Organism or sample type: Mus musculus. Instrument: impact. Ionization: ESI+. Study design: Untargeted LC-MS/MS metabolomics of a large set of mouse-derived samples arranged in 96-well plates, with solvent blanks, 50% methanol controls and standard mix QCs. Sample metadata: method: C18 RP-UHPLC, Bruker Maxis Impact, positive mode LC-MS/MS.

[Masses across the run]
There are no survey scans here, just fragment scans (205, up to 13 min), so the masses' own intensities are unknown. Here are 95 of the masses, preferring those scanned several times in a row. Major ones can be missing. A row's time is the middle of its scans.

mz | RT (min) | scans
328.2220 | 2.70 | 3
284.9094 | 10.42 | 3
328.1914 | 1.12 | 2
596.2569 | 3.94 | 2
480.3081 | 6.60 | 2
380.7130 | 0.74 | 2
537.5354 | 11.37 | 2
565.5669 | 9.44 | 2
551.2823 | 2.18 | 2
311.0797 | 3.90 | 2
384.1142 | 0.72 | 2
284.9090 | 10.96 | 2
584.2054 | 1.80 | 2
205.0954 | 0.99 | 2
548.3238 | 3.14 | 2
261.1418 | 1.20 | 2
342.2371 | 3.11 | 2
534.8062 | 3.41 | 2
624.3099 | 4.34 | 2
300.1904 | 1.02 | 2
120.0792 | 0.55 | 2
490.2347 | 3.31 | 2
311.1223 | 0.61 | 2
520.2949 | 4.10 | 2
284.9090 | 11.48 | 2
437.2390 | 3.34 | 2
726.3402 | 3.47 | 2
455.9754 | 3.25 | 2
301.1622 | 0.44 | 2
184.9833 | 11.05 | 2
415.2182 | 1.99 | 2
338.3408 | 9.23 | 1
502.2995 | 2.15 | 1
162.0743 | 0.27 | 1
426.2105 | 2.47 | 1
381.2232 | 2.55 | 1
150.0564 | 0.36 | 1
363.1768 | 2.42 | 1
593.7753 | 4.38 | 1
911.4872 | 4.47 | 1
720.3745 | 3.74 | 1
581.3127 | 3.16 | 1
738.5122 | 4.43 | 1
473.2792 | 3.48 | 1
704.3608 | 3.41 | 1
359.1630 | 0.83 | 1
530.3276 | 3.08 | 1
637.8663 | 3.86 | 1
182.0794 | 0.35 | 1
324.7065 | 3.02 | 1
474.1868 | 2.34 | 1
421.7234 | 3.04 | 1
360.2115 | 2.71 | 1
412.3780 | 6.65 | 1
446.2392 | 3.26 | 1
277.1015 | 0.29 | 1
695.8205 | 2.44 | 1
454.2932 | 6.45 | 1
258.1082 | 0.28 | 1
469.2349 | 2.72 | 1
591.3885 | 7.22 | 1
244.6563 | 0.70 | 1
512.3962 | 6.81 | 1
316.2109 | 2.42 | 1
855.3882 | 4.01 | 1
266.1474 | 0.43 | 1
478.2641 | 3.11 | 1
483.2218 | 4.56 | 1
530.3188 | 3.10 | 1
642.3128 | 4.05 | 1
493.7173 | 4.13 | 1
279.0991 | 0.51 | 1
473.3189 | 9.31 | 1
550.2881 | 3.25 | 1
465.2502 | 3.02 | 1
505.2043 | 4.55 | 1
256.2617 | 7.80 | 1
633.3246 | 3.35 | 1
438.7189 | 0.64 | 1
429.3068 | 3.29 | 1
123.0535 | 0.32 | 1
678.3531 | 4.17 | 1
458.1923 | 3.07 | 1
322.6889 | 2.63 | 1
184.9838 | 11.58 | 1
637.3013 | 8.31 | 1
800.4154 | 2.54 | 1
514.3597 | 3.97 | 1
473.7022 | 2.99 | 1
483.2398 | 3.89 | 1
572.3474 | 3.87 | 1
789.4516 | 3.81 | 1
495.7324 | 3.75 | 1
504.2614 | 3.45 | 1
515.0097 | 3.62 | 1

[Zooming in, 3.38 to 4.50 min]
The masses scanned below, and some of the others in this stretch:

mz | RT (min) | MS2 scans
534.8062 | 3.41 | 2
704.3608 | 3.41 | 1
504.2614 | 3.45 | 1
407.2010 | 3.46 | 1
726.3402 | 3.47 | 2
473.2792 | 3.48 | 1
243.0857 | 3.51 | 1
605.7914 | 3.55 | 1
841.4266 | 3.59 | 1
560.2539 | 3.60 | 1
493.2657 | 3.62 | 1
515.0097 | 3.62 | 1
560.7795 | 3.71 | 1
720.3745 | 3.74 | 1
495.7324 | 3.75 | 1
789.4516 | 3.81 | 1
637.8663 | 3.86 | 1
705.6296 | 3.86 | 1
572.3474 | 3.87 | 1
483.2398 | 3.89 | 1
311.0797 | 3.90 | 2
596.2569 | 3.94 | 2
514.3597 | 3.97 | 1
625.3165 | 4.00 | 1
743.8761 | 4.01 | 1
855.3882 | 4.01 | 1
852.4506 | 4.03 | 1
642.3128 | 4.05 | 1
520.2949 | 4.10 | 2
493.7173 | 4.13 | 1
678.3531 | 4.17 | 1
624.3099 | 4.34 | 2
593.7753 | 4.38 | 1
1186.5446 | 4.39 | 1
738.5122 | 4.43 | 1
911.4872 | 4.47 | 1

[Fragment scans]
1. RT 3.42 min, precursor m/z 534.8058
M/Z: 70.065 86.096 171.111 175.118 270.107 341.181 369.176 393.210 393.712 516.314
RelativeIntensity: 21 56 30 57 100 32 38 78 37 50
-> Low-mass fragments fit 86.096 C5H12N+, 70.065 C4H8N+. Formula: undetermined. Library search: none.

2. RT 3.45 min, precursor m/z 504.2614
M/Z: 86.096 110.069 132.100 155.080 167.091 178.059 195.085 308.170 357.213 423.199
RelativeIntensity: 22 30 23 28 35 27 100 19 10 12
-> Low-mass fragments fit 86.096 C5H12N+. Formula: undetermined. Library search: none.

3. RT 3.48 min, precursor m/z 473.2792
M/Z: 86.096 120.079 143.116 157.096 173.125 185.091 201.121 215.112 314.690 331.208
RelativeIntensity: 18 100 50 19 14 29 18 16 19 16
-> Likely formula C22H40N4O5S ([M+H]+, ion C22H41N4O5S+). This scan alone may not settle the call. Estimated probability 0.78.
Peaks:
86.096 C5H12N+
143.116 C7H15N2O+
157.096 C7H13N2O2+
173.125 C8H17N2O2+
185.091 C8H13N2O3+
201.121 C9H17N2O3+
215.112 C8H15N4O3+

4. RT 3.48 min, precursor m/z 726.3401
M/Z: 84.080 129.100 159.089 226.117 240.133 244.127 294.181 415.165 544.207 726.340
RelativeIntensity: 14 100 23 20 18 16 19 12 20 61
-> Likely formula C33H49N7O10 ([M+Na]+, ion C33H49N7NaO10+). Another ion of the same compound would help confirm this. Estimated probability 0.76.
Peaks:
84.080 C5H10N+
129.100 C6H13N2O+
726.340 precursor

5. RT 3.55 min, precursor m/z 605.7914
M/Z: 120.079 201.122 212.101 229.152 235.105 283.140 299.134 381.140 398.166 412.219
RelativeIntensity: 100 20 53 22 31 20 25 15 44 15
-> Formula: undetermined. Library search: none.

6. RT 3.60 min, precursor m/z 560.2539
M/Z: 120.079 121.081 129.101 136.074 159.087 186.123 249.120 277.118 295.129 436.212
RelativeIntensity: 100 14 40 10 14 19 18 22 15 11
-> Formula: undetermined. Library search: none.

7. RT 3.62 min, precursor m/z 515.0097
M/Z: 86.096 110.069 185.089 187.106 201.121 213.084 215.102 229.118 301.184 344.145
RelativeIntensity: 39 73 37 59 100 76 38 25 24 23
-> Low-mass fragments fit 86.096 C5H12N+. Formula: undetermined. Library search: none.

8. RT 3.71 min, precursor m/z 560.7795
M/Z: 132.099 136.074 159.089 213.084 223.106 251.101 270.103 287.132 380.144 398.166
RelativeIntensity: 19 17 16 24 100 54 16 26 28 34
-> Formula: undetermined. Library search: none.

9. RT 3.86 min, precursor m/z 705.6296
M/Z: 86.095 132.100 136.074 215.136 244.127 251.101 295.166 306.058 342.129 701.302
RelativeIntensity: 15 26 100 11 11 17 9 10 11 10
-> Low-mass fragments fit 86.095 C5H12N+. Formula: undetermined. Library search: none.

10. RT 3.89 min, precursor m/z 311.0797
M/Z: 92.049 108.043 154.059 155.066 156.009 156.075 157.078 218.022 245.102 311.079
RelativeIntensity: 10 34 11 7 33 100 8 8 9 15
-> [M+H]+ of C12H14N4O4S, probably Sulfadimethoxine, COc1cc(NS(=O)(=O)c2ccc(N)cc2)nc(OC)n1. Estimated probability 0.79. Class: Benzene and substituted derivatives.
Ranked candidates for C12H14N4O4S [M+H]+:
Sulfadimethoxine, COc1cc(NS(=O)(=O)c2ccc(N)cc2)nc(OC)n1, p=79%
sulphamoprine, COc1cc(OC)nc(NS(=O)(=O)c2ccc(N)cc2)n1, p=9%
Sulfadoxine, COc1ncnc(NS(=O)(=O)c2ccc(N)cc2)c1OC, p=5%
other, p=7%
Peaks:
92.049 C6H6N+ (piece *c1ccc(N)cc1)
108.043 C6H6NO+
154.059 C6H8N3O2+ (piece *Nc1cc(OC)nc(OC)n1)
156.009 C6H6NO2S+ (piece *S(=O)(=O)c1ccc(N)cc1)
156.075 C6H10N3O2+ (piece *Nc1cc(OC)nc(OC)n1)
218.022 C6H8N3O4S+ (piece *S(=O)(=O)Nc1cc(OC)nc(OC)n1)
245.102 C12H13N4O2+ loss of H2O2S
311.079 precursor

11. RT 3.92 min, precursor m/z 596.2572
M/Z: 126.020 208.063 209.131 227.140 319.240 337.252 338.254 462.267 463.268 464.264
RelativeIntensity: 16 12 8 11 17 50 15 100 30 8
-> [M+H]+ of C26H45NO10S2; a weak lead is 3-Sulfocholyltaurine, CC(CCC(=O)NCCS(=O)(=O)O)C1CCC2C3C(O)CC4CC(OS(=O)(=O)O)CCC4(C)C3CC(O)C12C or something close to it. Estimated probability 0.53. Class: Steroids and steroid derivatives.
Ranked candidates for C26H45NO10S2 [M+H]+:
3-Sulfocholyltaurine, CC(CCC(=O)NCCS(=O)(=O)O)C1CCC2C3C(O)CC4CC(OS(=O)(=O)O)CCC4(C)C3CC(O)C12C, p=40%
CC(CCC(=O)NCCS(=O)(=O)O)C1CCC2C3C(OS(=O)(=O)O)CC4CC(O)CCC4(C)C3CC(O)C12C, p=13%
CC(CCC(=O)NCCS(=O)(=O)O)C1CCC2C3C(OS(=O)(=O)O)C(O)C4CC(O)CCC4(C)C3CCC12C, p=6%
other, p=41%
Peaks:
126.020 C2H8NO3S+
208.063 C7H14NO4S+
209.131 C16H17+
227.140 C16H19O+

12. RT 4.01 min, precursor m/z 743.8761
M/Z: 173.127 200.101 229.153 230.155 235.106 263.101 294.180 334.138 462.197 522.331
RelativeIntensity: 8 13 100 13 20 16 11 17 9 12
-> Formula: undetermined. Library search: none.

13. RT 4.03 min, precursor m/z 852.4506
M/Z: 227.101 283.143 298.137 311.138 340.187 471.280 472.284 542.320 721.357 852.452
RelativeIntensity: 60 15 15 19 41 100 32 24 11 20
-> Ion formula probably C43H62N7O11+. Estimated probability 0.69.

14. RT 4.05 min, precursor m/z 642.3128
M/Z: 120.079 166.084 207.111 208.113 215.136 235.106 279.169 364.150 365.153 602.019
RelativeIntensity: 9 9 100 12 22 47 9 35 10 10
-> Likely formula C32H43N5O9 ([M+H]+, ion C32H44N5O9+). Estimated probability 0.88.
Peaks:
166.084 C9H12NO2+
207.111 C11H15N2O2+
215.136 C10H19N2O3+
235.106 C12H15N2O3+

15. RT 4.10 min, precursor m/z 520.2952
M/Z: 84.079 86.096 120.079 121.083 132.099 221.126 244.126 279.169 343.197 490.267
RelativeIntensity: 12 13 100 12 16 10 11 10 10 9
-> Low-mass fragments fit 86.096 C5H12N+, 84.079 C5H10N+. Formula: undetermined. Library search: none.

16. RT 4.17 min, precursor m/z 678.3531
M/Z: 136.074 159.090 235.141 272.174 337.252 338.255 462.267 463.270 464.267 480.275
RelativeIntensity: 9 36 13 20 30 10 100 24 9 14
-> [M+H]+ of C32H55NO12S; a weak lead is CC(CCC(=O)NCCS(=O)(=O)O)C1CCC2C3C(O)CC4CC(OC5OC(CO)C(O)C(O)C5O)CCC4(C)C3CC(O)C12C or something close to it. Estimated probability 0.52.
Ranked candidates for C32H55NO12S [M+H]+:
CC(CCC(=O)NCCS(=O)(=O)O)C1CCC2C3C(O)CC4CC(OC5OC(CO)C(O)C(O)C5O)CCC4(C)C3CC(O)C12C, p=18%
other, p=82%
Peaks:
136.074 C8H10NO+
462.267 C22H40NO9+
464.267 C22H42NO7S+

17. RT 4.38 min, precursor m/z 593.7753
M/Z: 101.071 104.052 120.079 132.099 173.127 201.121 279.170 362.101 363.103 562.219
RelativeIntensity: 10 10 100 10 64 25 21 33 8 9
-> Low-mass fragments fit 101.071 C4H9N2O+. Formula: undetermined. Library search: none.

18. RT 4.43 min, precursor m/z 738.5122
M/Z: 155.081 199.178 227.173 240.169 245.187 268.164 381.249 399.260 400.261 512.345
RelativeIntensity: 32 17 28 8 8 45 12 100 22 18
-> Likely formula C37H67N7O8 ([M+H]+, ion C37H68N7O8+). Estimated probability 0.86. Class: Carboxylic acids and derivatives.
Peaks:
155.081 C7H11N2O2+
199.178 C11H23N2O+
227.173 C12H23N2O2+
240.169 C12H22N3O2+
245.187 C17H25O+

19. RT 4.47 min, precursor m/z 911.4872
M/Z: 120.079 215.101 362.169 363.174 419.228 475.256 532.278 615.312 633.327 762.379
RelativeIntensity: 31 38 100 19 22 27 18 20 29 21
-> Likely formula C45H66N8O12 ([M+H]+, ion C45H67N8O12+). Estimated probability 0.73.

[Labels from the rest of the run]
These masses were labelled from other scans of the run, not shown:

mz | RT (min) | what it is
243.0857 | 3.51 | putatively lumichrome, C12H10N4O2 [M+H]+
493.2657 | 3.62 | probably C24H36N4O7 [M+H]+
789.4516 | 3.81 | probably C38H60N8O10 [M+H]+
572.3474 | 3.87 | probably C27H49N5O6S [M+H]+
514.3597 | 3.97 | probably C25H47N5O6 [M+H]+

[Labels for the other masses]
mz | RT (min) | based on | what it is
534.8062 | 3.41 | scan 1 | unknown
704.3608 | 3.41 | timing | probably [M+H]+ of the molecule that gives 726.3402 (C33H49N7O10)
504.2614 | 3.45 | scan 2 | unknown
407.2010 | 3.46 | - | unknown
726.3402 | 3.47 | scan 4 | probably C33H49N7O10 [M+Na]+
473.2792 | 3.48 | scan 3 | probably C22H40N4O5S [M+H]+
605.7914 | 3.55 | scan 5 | unknown
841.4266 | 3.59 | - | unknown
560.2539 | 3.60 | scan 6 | unknown
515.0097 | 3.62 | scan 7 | unknown
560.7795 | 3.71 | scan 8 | unknown
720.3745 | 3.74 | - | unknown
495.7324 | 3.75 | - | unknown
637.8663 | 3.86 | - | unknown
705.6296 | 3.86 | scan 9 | unknown
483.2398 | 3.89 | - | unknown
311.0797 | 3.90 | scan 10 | likely Sulfadimethoxine, C12H14N4O4S [M+H]+, often an added standard
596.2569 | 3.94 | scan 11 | tentatively 3-Sulfocholyltaurine or an isomer, C26H45NO10S2 [M+H]+
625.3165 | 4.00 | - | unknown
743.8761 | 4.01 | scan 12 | unknown
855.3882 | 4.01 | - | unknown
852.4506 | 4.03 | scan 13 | tentatively C43H62N7O11+
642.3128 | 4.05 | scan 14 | probably C32H43N5O9 [M+H]+
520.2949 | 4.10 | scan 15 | unknown
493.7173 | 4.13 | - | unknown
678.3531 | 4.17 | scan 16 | tentatively CC(CCC(=O)NCCS(=O)(=O)O)C1CCC2C3C(O)CC4CC(OC5OC(CO)C(O)C(O)C5O)CCC4(C)C3CC(O)C12C or an isomer, C32H55NO12S [M+H]+
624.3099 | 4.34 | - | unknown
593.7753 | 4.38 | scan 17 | unknown
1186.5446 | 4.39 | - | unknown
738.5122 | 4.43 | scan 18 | probably C37H67N7O8 [M+H]+
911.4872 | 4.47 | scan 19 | probably C45H66N8O12 [M+H]+

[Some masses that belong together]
- At 3.47 min, 2 masses probably come from one molecule, C33H49N7O10: 726.3402 [M+Na]+ and 704.3608 [M+H]+.